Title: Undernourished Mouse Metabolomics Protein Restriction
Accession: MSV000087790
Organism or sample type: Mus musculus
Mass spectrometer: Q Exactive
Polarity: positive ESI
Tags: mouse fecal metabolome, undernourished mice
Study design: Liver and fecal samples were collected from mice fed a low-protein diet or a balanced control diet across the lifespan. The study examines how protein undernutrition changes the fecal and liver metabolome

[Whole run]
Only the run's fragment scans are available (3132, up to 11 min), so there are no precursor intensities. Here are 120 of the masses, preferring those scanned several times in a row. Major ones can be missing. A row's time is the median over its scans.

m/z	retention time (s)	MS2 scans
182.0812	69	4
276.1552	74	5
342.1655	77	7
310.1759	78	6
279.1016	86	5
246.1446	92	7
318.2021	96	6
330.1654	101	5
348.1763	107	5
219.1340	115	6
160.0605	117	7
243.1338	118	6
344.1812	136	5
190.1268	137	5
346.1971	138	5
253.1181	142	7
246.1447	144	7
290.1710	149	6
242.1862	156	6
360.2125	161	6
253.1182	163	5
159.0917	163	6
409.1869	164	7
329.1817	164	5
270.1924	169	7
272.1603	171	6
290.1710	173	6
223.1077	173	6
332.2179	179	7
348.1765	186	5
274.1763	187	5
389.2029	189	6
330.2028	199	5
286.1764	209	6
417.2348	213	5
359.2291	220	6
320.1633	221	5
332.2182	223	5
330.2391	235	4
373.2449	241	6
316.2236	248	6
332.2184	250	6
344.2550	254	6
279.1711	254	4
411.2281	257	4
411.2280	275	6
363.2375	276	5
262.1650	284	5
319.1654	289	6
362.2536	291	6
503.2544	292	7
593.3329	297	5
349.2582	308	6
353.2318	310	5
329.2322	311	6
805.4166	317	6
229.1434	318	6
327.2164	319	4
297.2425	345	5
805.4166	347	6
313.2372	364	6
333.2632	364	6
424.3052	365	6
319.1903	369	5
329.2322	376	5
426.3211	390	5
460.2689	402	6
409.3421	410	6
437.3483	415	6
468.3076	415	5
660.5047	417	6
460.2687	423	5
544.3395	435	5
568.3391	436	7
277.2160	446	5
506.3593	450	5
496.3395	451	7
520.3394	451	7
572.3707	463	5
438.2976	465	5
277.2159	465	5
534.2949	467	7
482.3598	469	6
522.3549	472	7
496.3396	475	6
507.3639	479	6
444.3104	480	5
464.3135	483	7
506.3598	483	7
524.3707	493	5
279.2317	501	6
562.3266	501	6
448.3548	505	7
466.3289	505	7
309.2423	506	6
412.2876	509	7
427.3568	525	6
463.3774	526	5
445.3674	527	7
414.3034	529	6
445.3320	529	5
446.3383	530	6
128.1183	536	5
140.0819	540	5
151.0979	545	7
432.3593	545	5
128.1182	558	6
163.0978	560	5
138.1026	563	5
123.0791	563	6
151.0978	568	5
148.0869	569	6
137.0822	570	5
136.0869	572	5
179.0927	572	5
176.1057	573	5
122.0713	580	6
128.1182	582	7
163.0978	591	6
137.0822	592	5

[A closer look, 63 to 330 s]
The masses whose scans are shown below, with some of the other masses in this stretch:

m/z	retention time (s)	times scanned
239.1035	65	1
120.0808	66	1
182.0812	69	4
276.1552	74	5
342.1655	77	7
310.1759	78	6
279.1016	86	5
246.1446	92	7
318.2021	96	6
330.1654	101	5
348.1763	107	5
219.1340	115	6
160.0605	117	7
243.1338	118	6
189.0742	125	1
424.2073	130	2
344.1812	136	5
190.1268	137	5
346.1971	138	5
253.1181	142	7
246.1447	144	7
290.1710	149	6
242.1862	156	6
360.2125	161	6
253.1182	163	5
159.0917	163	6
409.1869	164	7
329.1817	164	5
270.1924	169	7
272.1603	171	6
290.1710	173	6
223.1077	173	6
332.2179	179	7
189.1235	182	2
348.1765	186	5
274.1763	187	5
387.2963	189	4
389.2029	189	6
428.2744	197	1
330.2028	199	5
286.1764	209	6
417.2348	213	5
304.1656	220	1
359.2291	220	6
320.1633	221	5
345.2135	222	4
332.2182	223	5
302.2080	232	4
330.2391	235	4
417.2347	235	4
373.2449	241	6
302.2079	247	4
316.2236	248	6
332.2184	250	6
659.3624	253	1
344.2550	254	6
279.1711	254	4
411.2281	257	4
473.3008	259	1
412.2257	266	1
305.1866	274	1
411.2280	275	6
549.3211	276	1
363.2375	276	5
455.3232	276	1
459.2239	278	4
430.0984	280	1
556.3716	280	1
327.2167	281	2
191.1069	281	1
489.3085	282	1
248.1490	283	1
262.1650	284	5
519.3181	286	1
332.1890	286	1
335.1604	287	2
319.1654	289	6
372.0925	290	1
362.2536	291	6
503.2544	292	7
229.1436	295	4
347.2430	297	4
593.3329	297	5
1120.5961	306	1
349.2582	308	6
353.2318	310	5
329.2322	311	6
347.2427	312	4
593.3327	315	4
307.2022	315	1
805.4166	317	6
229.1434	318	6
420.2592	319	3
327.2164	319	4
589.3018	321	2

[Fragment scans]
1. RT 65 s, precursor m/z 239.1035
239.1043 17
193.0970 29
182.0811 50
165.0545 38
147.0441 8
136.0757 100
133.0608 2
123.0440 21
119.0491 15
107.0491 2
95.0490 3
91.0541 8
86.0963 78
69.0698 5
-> Gly-Tyr, C11H14N2O4, [M+H]+, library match (level 2). SMILES NCC(=O)NC(Cc1ccc(O)cc1)C(=O)O.
Peak assignments: m/z 91.0541 C7H7+ benzyl/tropylium; m/z 95.0490 C6H7O+ (*c1ccc(O)cc1); m/z 107.0491 C7H7O+ hydroxybenzyl; m/z 119.0491 C8H7O+; m/z 123.0440 C7H7O2+; m/z 136.0757 C8H10NO+ tyrosine immonium; m/z 147.0441 C9H7O2+ (loss of C2H8N2O2); m/z 165.0545 C9H9O3+ (*C(Cc1ccc(O)cc1)C(=O)O); m/z 182.0811 C9H12NO3+ (*NC(Cc1ccc(O)cc1)C(=O)O); m/z 193.0970 C10H13N2O2+ (loss of CH2O2); m/z 239.1043 C11H15N2O4+ precursor

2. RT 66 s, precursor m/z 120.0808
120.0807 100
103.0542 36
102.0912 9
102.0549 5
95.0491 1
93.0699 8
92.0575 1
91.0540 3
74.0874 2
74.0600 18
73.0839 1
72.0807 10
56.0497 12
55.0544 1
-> Ion formula C8H10N+; adduct and structure open. May be an in-source fragment.
Peak assignments: m/z 56.0497 C3H6N+ (loss of C5H4); m/z 91.0540 C7H7+ (loss of CH3N); m/z 93.0699 C7H9+ (loss of HCN); m/z 103.0542 C8H7+ (loss of NH3); m/z 120.0807 C8H10N+ precursor

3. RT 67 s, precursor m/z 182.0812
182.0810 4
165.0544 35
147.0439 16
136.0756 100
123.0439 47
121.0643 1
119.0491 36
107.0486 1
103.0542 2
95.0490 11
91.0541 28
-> Ion formula C9H12NO3+; adduct and structure open. Likely class: Carboxylic acids and derivatives.
Peak assignments: m/z 91.0541 C7H7+ (loss of C2H5NO3); m/z 95.0490 C6H7O+ (loss of C3H5NO2); m/z 119.0491 C8H7O+ (loss of CH5NO2); m/z 123.0439 C7H7O2+ (loss of C2H5NO); m/z 136.0756 C8H10NO+ (loss of CH2O2); m/z 147.0439 C9H7O2+ (loss of H2O + NH3); m/z 165.0544 C9H9O3+ (loss of NH3); m/z 182.0810 C9H12NO3+ precursor

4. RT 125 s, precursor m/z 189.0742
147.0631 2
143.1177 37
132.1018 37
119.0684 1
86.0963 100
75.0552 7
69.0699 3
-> Unknown.

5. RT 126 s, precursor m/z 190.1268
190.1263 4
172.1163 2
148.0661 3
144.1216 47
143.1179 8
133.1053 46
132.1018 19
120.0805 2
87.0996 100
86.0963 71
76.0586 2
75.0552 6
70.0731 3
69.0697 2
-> Ion formula C8H17N2O3+; adduct and structure open. The selected precursor is its M+1 isotope peak.

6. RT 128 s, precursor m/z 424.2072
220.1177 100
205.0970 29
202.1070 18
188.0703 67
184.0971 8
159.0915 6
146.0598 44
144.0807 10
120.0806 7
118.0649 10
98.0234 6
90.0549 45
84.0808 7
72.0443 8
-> Tentative formulas, best first: C20H30N3O7+, score 0.52. If right, neutral C20H29N3O7, [M+H]+. If C20H30N3O7+: peaks explained: 220.1177 C9H18NO5+, 205.0970 C11H13N2O2+, 202.1070 C9H16NO4+, 188.0703 C11H10NO2+, 184.0971 C9H14NO3+, 159.0915 C10H11N2+, 146.0598 C9H8NO+, 144.0807 C10H10N+, 120.0806 C8H10N+, 118.0649 C8H8N+, 98.0234 C4H4NO2+, 90.0549 C3H8NO2+, 84.0808 C5H10N+, 72.0443 C3H6NO+.

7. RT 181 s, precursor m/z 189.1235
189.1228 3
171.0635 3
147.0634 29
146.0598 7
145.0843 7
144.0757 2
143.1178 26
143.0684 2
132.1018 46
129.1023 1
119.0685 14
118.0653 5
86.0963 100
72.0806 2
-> Tentatively Gly-Ile, CCC(C)C(NC(=O)CN)C(=O)O or a related isomer (C8H16N2O3, [M+H]+). Likely class: Carboxylic acids and derivatives.
Peak assignments: m/z 86.0963 C5H12N+; m/z 118.0653 C8H8N+; m/z 132.1018 C6H14NO2+ (loss of C2H3NO); m/z 143.1178 C7H15N2O+ (loss of CH2O2); m/z 189.1228 C8H17N2O3+ precursor

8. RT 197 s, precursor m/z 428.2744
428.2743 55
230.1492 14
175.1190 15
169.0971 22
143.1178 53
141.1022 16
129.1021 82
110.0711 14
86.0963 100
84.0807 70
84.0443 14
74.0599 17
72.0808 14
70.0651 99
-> Tentative formulas, best first: C21H38N3O6+, score 0.13. Low-mass fragments fit 169.0971 C8H13N2O2+, 143.1178 C7H15N2O+, 141.1022 C7H13N2O+, 129.1021 C6H13N2O+, 110.0711 C5H8N3+, 86.0963 C5H12N+, 84.0807 C5H10N+, 84.0443 C4H6NO+, 74.0599 C3H8NO+, 72.0808 C4H10N+, 70.0651 C4H8N+.

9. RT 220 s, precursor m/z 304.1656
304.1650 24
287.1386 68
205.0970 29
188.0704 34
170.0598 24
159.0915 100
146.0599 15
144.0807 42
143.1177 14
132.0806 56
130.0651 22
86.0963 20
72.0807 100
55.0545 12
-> [M+H]+ of C16H21N3O3; probably Val-trp, CC(C)C(N)C(=O)NC(Cc1c[nH]c2ccccc12)C(=O)O or a near isomer.
Peak assignments: m/z 55.0545 C4H7+; m/z 72.0807 C4H10N+; m/z 86.0963 C5H12N+; m/z 130.0651 C9H8N+; m/z 132.0806 C9H10N+; m/z 143.1177 C7H15N2O+; m/z 144.0807 C10H10N+; m/z 146.0599 C9H8NO+; m/z 159.0915 C10H11N2+; m/z 170.0598 C11H8NO+; m/z 188.0704 C11H10NO2+; m/z 205.0970 C11H13N2O2+ (loss of C5H9NO); m/z 287.1386 C16H19N2O3+ (loss of NH3); m/z 304.1650 C16H22N3O3+ precursor

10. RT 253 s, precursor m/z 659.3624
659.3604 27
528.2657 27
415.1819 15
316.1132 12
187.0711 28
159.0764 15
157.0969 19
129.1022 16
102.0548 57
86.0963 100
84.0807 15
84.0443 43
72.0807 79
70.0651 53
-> Best ion formula, uncertain: C29H51N6O11+. This spectrum alone may not be enough to confirm it.
Peak assignments: m/z 70.0651 C4H8N+; m/z 72.0807 C4H10N+; m/z 84.0443 C4H6NO+; m/z 84.0807 C5H10N+; m/z 86.0963 C5H12N+; m/z 102.0548 C4H8NO2+; m/z 129.1022 C6H13N2O+; m/z 157.0969 C7H13N2O2+; m/z 159.0764 C6H11N2O3+; m/z 187.0711 C7H11N2O4+; m/z 316.1132 C12H18N3O7+; m/z 415.1819 C17H27N4O8+; m/z 528.2657 C23H38N5O9+; m/z 659.3604 C29H51N6O11+ precursor

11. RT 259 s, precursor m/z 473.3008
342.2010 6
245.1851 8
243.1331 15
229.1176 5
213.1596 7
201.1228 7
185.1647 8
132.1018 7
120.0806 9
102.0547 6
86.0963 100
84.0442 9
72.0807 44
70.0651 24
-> Tentative formulas, best first: C27H41N2O5+, score 0.75. If C27H41N2O5+: fragments: 245.1851 C12H25N2O3+, 243.1331 C11H19N2O4+, 229.1176 C10H17N2O4+, 213.1596 C11H21N2O2+, 201.1228 C9H17N2O3+, 185.1647 C10H21N2O+, 132.1018 C6H14NO2+, 120.0806 C8H10N+, 102.0547 C4H8NO2+, 86.0963 C5H12N+, 84.0442 C4H6NO+, 72.0807 C4H10N+, 70.0651 C4H8N+.

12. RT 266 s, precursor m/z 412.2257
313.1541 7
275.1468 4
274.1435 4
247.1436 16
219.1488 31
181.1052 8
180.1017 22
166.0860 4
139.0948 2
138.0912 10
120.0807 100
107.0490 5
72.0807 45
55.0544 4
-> Tentative formulas, best first: C20H34N3O4S+, score 0.49. Low-mass fragments fit 138.0912 C8H12NO+, 120.0807 C8H10N+, 107.0490 C7H7O+, 72.0807 C4H10N+.

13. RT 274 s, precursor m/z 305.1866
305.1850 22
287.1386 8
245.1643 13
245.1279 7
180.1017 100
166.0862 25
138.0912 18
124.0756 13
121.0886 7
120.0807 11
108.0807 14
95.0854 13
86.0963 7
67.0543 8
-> Ion formula C17H25N2O3+; adduct and structure open.
Peak assignments: m/z 67.0543 C5H7+; m/z 86.0963 C5H12N+; m/z 95.0854 C7H11+; m/z 108.0807 C7H10N+; m/z 120.0807 C8H10N+; m/z 124.0756 C7H10NO+; m/z 138.0912 C8H12NO+; m/z 166.0862 C9H12NO2+; m/z 180.1017 C10H14NO2+; m/z 245.1279 C14H17N2O2+ (loss of C3H8O); m/z 245.1643 C15H21N2O+ (loss of C2H4O2); m/z 305.1850 C17H25N2O3+ precursor

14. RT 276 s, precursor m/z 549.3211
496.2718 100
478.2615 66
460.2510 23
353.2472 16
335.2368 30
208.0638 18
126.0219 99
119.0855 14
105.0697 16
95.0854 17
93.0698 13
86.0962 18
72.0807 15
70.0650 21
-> C26H49N2O8S+; most likely C26H45NO8S as [M+NH4]+. No structure assigned.
Possible structures for C26H45NO8S [M+NH4]+ (probability): CC(CCC(=O)NCCS(=O)(=O)O)C1CCC2(O)C3C(O)CC4CC(O)CC(O)C4(C)C3CCC12C (7%); CC(CCC(=O)NCCS(=O)(=O)O)C1CCC2C3C(O)CC4C(O)C(O)CCC4(C)C3CC(O)C12C (4%); something else (89%)
Peak assignments: m/z 70.0650 C4H8N+; m/z 72.0807 C4H10N+; m/z 86.0962 C5H12N+; m/z 93.0698 C7H9+; m/z 95.0854 C7H11+; m/z 105.0697 C8H9+; m/z 119.0855 C9H11+; m/z 126.0219 C2H8NO3S+; m/z 208.0638 C7H14NO4S+; m/z 460.2510 C26H38NO4S+; m/z 478.2615 C26H40NO5S+; m/z 496.2718 C26H42NO6S+ (loss of 2 H2O + NH3)

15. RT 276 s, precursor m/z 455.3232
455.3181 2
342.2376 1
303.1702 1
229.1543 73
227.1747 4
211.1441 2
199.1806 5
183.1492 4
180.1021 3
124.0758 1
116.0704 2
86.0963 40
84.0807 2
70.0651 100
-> Ion formula C23H43N4O5+; adduct and structure open.
Peak assignments: m/z 70.0651 C4H8N+; m/z 86.0963 C5H12N+; m/z 199.1806 C11H23N2O+; m/z 229.1543 C11H21N2O3+; m/z 455.3181 C23H43N4O5+ precursor

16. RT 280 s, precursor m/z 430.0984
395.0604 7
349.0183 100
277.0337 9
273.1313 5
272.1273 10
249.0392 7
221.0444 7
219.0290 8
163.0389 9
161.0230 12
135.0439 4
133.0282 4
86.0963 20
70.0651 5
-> Tentative formulas, best first: C17H20NO12+, score 0.87; C18H24NO7S2+, score 0.09. If C17H20NO12+: fragment formulas: 395.0604 C17H15O11+, 349.0183 C15H9O10+, 277.0337 C13H9O7+, 249.0392 C12H9O6+, 221.0444 C11H9O5+, 219.0290 C11H7O5+, 163.0389 C9H7O3+, 161.0230 C9H5O3+, 133.0282 C8H5O2+.

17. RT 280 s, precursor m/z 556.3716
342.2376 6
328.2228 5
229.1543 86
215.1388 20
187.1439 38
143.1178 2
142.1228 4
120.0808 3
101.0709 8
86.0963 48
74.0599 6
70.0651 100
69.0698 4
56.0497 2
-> C27H50N5O7+; most likely C27H49N5O7 as [M+H]+. No structure assigned.
Peak assignments: m/z 69.0698 C5H9+; m/z 70.0651 C4H8N+; m/z 74.0599 C3H8NO+; m/z 86.0963 C5H12N+; m/z 101.0709 C4H9N2O+; m/z 142.1228 C8H16NO+; m/z 187.1439 C9H19N2O2+; m/z 215.1388 C10H19N2O3+; m/z 229.1543 C11H21N2O3+; m/z 328.2228 C16H30N3O4+; m/z 342.2376 C17H32N3O4+

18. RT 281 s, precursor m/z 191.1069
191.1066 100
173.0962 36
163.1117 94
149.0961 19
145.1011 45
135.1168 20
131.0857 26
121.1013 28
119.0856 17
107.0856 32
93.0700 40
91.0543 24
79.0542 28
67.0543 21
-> Ion formula C12H15O2+; adduct and structure open.
Peak assignments: m/z 67.0543 C5H7+; m/z 79.0542 C6H7+; m/z 91.0543 C7H7+; m/z 93.0700 C7H9+ (loss of C5H6O2); m/z 107.0856 C8H11+ (loss of C4H4O2); m/z 119.0856 C9H11+ (loss of C3H4O2); m/z 121.1013 C9H13+ (loss of C3H2O2); m/z 131.0857 C10H11+ (loss of C2H4O2); m/z 135.1168 C10H15+ (loss of C2O2); m/z 145.1011 C11H13+ (loss of CH2O2); m/z 149.0961 C10H13O+ (loss of C2H2O); m/z 163.1117 C11H15O+ (loss of CO); m/z 173.0962 C12H13O+ (loss of H2O); m/z 191.1066 C12H15O2+ precursor

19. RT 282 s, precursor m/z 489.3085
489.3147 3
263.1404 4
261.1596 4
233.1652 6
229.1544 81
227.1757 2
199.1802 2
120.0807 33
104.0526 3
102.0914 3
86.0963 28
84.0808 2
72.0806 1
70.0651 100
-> Ion formula C26H41N4O5+; adduct and structure open.
Peak assignments: m/z 70.0651 C4H8N+; m/z 86.0963 C5H12N+; m/z 120.0807 C8H10N+; m/z 229.1544 C11H21N2O3+; m/z 233.1652 C14H21N2O+; m/z 261.1596 C15H21N2O2+

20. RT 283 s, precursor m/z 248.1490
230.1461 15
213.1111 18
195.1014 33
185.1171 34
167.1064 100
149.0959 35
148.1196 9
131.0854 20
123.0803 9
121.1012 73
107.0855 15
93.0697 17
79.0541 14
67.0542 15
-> C11H22NO5+; most likely C11H18O5 as [M+NH4]+. No structure assigned.
Peak assignments: m/z 67.0542 C5H7+; m/z 79.0541 C6H7+; m/z 93.0697 C7H9+; m/z 107.0855 C8H11+; m/z 121.1012 C9H13+; m/z 123.0803 C8H11O+; m/z 131.0854 C10H11+; m/z 149.0959 C10H13O+; m/z 167.1064 C10H15O2+; m/z 185.1171 C10H17O3+ (loss of CH5NO2); m/z 195.1014 C11H15O3+ (loss of 2 H2O + NH3); m/z 213.1111 C11H17O4+ (loss of H2O + NH3)

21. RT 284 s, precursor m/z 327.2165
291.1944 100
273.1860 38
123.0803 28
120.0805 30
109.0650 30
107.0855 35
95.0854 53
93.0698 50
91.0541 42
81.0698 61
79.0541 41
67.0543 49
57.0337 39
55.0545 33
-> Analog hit: FA 18:3;O2 | [M+H-H2O]+ | delta +34.0055 | +H2O2. That gives C18H31O5+. Likely change: two hydroxyls across a double bond. Treat the relationship as a lead only.
Peak assignments: m/z 55.0545 C4H7+; m/z 57.0337 C3H5O+; m/z 67.0543 C5H7+; m/z 79.0541 C6H7+; m/z 81.0698 C6H9+; m/z 91.0541 C7H7+; m/z 93.0698 C7H9+; m/z 95.0854 C7H11+; m/z 107.0855 C8H11+; m/z 109.0650 C7H9O+; m/z 123.0803 C8H11O+

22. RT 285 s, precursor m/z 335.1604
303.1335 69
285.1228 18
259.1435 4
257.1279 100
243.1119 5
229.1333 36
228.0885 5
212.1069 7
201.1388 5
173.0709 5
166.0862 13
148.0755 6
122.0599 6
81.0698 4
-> C17H23N2O5+; most likely C17H22N2O5 as [M+H]+. No structure assigned.
Peak assignments: m/z 122.0599 C7H8NO+; m/z 148.0755 C9H10NO+; m/z 166.0862 C9H12NO2+; m/z 173.0709 C10H9N2O+; m/z 201.1388 C13H17N2+; m/z 212.1069 C14H14NO+; m/z 229.1333 C14H17N2O+; m/z 243.1119 C14H15N2O2+ (loss of C3H8O3); m/z 257.1279 C15H17N2O2+ (loss of C2H6O3); m/z 259.1435 C15H19N2O2+ (loss of C2H4O3); m/z 285.1228 C16H17N2O3+; m/z 303.1335 C16H19N2O4+ (loss of CH4O)

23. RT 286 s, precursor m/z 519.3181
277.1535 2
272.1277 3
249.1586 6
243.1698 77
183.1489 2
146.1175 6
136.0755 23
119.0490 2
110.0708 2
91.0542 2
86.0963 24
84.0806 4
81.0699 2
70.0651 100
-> Ion formula C27H43N4O6+; adduct and structure open.
Peak assignments: m/z 70.0651 C4H8N+; m/z 86.0963 C5H12N+; m/z 136.0755 C8H10NO+; m/z 146.1175 C7H16NO2+; m/z 243.1698 C12H23N2O3+; m/z 249.1586 C14H21N2O2+

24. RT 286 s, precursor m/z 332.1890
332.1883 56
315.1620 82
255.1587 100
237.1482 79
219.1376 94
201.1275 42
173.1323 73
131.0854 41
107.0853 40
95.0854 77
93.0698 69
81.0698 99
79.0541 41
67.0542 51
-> Ion formula C16H30NO4S+; adduct and structure open.
Peak assignments: m/z 67.0542 C5H7+; m/z 79.0541 C6H7+; m/z 81.0698 C6H9+; m/z 93.0698 C7H9+; m/z 95.0854 C7H11+; m/z 107.0853 C8H11+; m/z 131.0854 C10H11+; m/z 173.1323 C13H17+; m/z 201.1275 C14H17O+; m/z 219.1376 C14H19O2+; m/z 237.1482 C14H21O3+; m/z 255.1587 C14H23O4+ (loss of C2H7NS); m/z 315.1620 C16H27O4S+ (loss of NH3); m/z 332.1883 C16H30NO4S+ precursor

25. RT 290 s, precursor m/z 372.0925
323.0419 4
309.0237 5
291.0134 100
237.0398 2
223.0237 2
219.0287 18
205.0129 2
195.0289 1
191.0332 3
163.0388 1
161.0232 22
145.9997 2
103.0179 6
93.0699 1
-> Formula only (level 4): ion C15H18NO10+; adduct uncertain.
Peak assignments: m/z 161.0232 C9H5O3+; m/z 219.0287 C11H7O5+; m/z 291.0134 C13H7O8+; m/z 309.0237 C13H9O9+

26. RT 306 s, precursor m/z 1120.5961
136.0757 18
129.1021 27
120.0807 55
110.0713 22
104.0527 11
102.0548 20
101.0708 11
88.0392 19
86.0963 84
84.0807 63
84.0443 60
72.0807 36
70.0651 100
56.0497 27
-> Low-mass fragments fit 136.0757 C8H10NO+, 129.1021 C6H13N2O+, 120.0807 C8H10N+, 110.0713 C5H8N3+, 102.0548 C4H8NO2+, 101.0708 C4H9N2O+, 88.0392 C3H6NO2+, 86.0963 C5H12N+, 84.0807 C5H10N+, 84.0443 C4H6NO+, 72.0807 C4H10N+, 70.0651 C4H8N+, 56.0497 C3H6N+.

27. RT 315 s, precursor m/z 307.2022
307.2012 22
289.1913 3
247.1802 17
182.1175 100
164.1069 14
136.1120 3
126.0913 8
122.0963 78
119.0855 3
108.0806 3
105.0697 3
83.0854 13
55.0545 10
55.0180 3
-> Best ion formula, uncertain: C17H27N2O3+.
Peak assignments: m/z 55.0545 C4H7+; m/z 83.0854 C6H11+; m/z 122.0963 C8H12N+; m/z 126.0913 C7H12NO+; m/z 164.1069 C10H14NO+; m/z 182.1175 C10H16NO2+; m/z 247.1802 C15H23N2O+ (loss of C2H4O2); m/z 307.2012 C17H27N2O3+ precursor

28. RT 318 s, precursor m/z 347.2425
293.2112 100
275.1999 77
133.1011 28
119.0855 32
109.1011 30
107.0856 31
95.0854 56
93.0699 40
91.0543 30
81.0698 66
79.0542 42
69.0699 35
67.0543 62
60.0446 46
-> C18H35O6+; most likely C18H34O6 as [M+H]+. No structure assigned.
Peak assignments: m/z 67.0543 C5H7+; m/z 69.0699 C5H9+; m/z 79.0542 C6H7+; m/z 81.0698 C6H9+; m/z 91.0543 C7H7+; m/z 93.0699 C7H9+; m/z 95.0854 C7H11+; m/z 107.0856 C8H11+; m/z 109.1011 C8H13+; m/z 119.0855 C9H11+; m/z 133.1011 C10H13+; m/z 275.1999 C18H27O2+; m/z 293.2112 C18H29O3+ (loss of 3 H2O)

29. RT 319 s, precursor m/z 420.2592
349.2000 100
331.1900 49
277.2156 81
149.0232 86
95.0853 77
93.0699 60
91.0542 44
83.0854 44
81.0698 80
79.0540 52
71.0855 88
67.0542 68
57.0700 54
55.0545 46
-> Best ion formula, uncertain: C20H38NO8+.
Peak assignments: m/z 55.0545 C4H7+; m/z 57.0700 C4H9+; m/z 67.0542 C5H7+; m/z 71.0855 C5H11+; m/z 79.0540 C6H7+; m/z 81.0698 C6H9+; m/z 83.0854 C6H11+; m/z 91.0542 C7H7+; m/z 93.0699 C7H9+; m/z 95.0853 C7H11+; m/z 149.0232 C8H5O3+; m/z 277.2156 C18H29O2+; m/z 331.1900 C20H27O4+; m/z 349.2000 C20H29O5+

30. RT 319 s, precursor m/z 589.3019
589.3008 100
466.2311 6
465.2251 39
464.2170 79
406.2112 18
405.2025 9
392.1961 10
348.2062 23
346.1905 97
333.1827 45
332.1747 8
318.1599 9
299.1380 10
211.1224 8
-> C33H41N4O6+; most likely C33H40N4O6 as [M+H]+. No structure assigned. Likely class: Tetrapyrroles and derivatives.
Possible structures for C33H40N4O6 [M+H]+ (probability): CC=C1C(=CC2=NC(=Cc3[nH]c(CC4NC(=O)C(CC)=C4C)c(C)c3CCC(=O)O)C(CCC(=O)O)=C2C)NC(=O)C1C (in silico) (10%); something else (90%)
Peak assignments: m/z 211.1224 C14H15N2+; m/z 299.1380 C17H19N2O3+; m/z 318.1599 C20H20N3O+; m/z 332.1747 C21H22N3O+; m/z 333.1827 C21H23N3O+•; m/z 346.1905 C22H24N3O+; m/z 348.2062 C22H26N3O+; m/z 392.1961 C23H26N3O3+; m/z 405.2025 C21H29N2O6+; m/z 406.2112 C24H28N3O3+; m/z 464.2170 C26H30N3O5+; m/z 589.3008 C33H41N4O6+ precursor

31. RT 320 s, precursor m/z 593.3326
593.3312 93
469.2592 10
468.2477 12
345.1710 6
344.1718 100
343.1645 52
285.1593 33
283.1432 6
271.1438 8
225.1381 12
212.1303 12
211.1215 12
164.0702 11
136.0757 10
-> C33H45N4O6+; most likely C33H44N4O6 as [M+H]+. No structure assigned.
Possible structures for C33H44N4O6 [M+H]+ (probability): CCC1=C(C)C(CC2=NC(=Cc3[nH]c(CC4NC(=O)C(C)C4CC)c(C)c3CCC(=O)O)C(CCC(=O)O)=C2C)NC1=O (in silico) (17%); something else (83%)
Peak assignments: m/z 136.0757 C8H10NO+; m/z 164.0702 C9H10NO2+; m/z 212.1303 C14H16N2+•; m/z 225.1381 C15H17N2+; m/z 271.1438 C16H19N2O2+; m/z 283.1432 C17H19N2O2+; m/z 285.1593 C17H21N2O2+; m/z 343.1645 C19H23N2O4+; m/z 344.1718 C19H24N2O4+•; m/z 468.2477 C26H34N3O5+; m/z 469.2592 C28H37O6+; m/z 593.3312 C33H45N4O6+ precursor

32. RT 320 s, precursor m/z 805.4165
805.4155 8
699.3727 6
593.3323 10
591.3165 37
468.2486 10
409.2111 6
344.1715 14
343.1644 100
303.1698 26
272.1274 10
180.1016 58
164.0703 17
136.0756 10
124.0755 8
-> Low-mass fragments fit 136.0756 C8H10NO+, 124.0755 C7H10NO+.

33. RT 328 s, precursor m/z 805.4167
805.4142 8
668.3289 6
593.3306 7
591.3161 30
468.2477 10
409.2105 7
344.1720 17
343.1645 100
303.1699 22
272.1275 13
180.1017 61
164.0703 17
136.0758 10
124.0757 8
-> Low-mass fragments fit 136.0758 C8H10NO+, 124.0757 C7H10NO+.

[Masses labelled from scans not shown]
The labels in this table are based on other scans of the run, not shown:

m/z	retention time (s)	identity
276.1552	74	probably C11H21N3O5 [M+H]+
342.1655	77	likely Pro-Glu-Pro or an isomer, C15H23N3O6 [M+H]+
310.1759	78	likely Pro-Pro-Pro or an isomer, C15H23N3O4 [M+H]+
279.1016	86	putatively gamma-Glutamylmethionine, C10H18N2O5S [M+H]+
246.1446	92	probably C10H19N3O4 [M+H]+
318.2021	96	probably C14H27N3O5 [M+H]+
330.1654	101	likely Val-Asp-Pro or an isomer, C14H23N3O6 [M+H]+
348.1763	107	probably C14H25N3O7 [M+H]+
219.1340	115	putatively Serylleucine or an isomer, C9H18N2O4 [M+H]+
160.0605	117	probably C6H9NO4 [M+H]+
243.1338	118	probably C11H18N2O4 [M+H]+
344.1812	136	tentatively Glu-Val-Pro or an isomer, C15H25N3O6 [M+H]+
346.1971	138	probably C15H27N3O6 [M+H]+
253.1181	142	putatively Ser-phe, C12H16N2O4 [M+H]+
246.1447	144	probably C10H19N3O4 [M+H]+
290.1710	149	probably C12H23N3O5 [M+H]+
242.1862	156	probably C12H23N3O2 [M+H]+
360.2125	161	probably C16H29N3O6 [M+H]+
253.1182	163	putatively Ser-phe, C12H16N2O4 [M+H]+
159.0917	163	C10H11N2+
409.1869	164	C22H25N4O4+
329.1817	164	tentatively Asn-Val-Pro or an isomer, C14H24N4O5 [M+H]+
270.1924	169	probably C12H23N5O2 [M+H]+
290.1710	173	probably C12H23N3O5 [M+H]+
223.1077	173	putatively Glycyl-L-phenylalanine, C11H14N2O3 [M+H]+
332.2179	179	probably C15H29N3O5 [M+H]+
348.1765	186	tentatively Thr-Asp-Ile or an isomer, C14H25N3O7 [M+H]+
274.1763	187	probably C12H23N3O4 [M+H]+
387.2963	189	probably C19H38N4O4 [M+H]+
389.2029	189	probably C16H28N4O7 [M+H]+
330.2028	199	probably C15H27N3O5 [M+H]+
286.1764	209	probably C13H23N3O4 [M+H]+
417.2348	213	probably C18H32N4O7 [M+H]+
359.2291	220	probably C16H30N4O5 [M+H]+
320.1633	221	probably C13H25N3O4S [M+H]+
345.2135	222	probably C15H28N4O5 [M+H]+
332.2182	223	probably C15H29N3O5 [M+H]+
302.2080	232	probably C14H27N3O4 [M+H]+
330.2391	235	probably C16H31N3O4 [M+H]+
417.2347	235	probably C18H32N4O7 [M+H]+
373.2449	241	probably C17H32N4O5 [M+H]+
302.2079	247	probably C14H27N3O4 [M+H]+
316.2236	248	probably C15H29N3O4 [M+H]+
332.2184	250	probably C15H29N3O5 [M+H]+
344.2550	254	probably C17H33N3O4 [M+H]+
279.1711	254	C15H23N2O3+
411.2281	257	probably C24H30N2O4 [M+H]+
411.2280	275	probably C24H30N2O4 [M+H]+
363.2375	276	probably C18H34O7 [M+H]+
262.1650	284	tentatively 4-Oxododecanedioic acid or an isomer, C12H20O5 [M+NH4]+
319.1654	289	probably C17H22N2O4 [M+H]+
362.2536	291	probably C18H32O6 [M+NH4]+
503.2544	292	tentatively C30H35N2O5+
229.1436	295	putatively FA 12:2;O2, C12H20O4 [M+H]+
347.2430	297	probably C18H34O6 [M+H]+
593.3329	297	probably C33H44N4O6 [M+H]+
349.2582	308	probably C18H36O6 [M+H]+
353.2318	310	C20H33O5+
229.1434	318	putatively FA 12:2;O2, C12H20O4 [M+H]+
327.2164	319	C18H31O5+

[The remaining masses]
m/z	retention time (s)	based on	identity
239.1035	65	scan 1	putatively Gly-Tyr, C11H14N2O4 [M+H]+
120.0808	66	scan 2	C8H10N+
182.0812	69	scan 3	C9H12NO3+
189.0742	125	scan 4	unlabelled
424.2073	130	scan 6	unlabelled
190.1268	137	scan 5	perhaps an isotope peak of C8H17N2O3+
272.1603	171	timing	probably [M+H-H2O]+ of the molecule that gives 290.1710 (C12H23N3O5)
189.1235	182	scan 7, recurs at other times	tentatively Gly-Ile or an isomer, C8H16N2O3 [M+H]+ (perhaps background, or a peak's tail)
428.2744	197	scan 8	unlabelled
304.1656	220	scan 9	likely Val-trp or an isomer, C16H21N3O3 [M+H]+
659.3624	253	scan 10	tentatively C29H51N6O11+
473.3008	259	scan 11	unlabelled
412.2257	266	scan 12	unlabelled
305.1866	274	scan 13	C17H25N2O3+
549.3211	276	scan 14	probably C26H45NO8S [M+NH4]+
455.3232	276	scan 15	C23H43N4O5+
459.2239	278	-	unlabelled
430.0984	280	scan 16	unlabelled
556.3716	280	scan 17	probably C27H49N5O7 [M+H]+
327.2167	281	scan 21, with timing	probably [M+H-2H2O]+ of the molecule that gives 363.2375 (C18H34O7)
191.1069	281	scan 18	C12H15O2+
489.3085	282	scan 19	C26H41N4O5+
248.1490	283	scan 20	probably C11H18O5 [M+NH4]+
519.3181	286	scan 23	C27H43N4O6+
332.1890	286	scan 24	C16H30NO4S+
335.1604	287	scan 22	probably C17H22N2O5 [M+H]+
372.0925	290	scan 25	C15H18NO10+
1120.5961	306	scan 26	unlabelled
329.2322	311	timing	probably [M+H-H2O]+ of the molecule that gives 347.2427 (C18H34O6)
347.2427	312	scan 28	probably C18H34O6 [M+H]+
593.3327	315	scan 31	probably C33H44N4O6 [M+H]+
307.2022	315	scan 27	tentatively C17H27N2O3+
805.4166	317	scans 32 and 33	unlabelled
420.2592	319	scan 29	tentatively C20H38NO8+
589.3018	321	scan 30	probably C33H40N4O6 [M+H]+

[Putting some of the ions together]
- At 173 s, 2 masses probably come from one molecule, C12H23N3O5: 290.1710 [M+H]+ and 272.1603 [M+H-H2O]+.
- At 276 s, 2 masses probably come from one molecule, C18H34O7: 363.2375 [M+H]+ and 327.2167 [M+H-2H2O]+.
- At 312 s, 2 masses probably come from one molecule, C18H34O6: 347.2427 [M+H]+ and 329.2322 [M+H-H2O]+.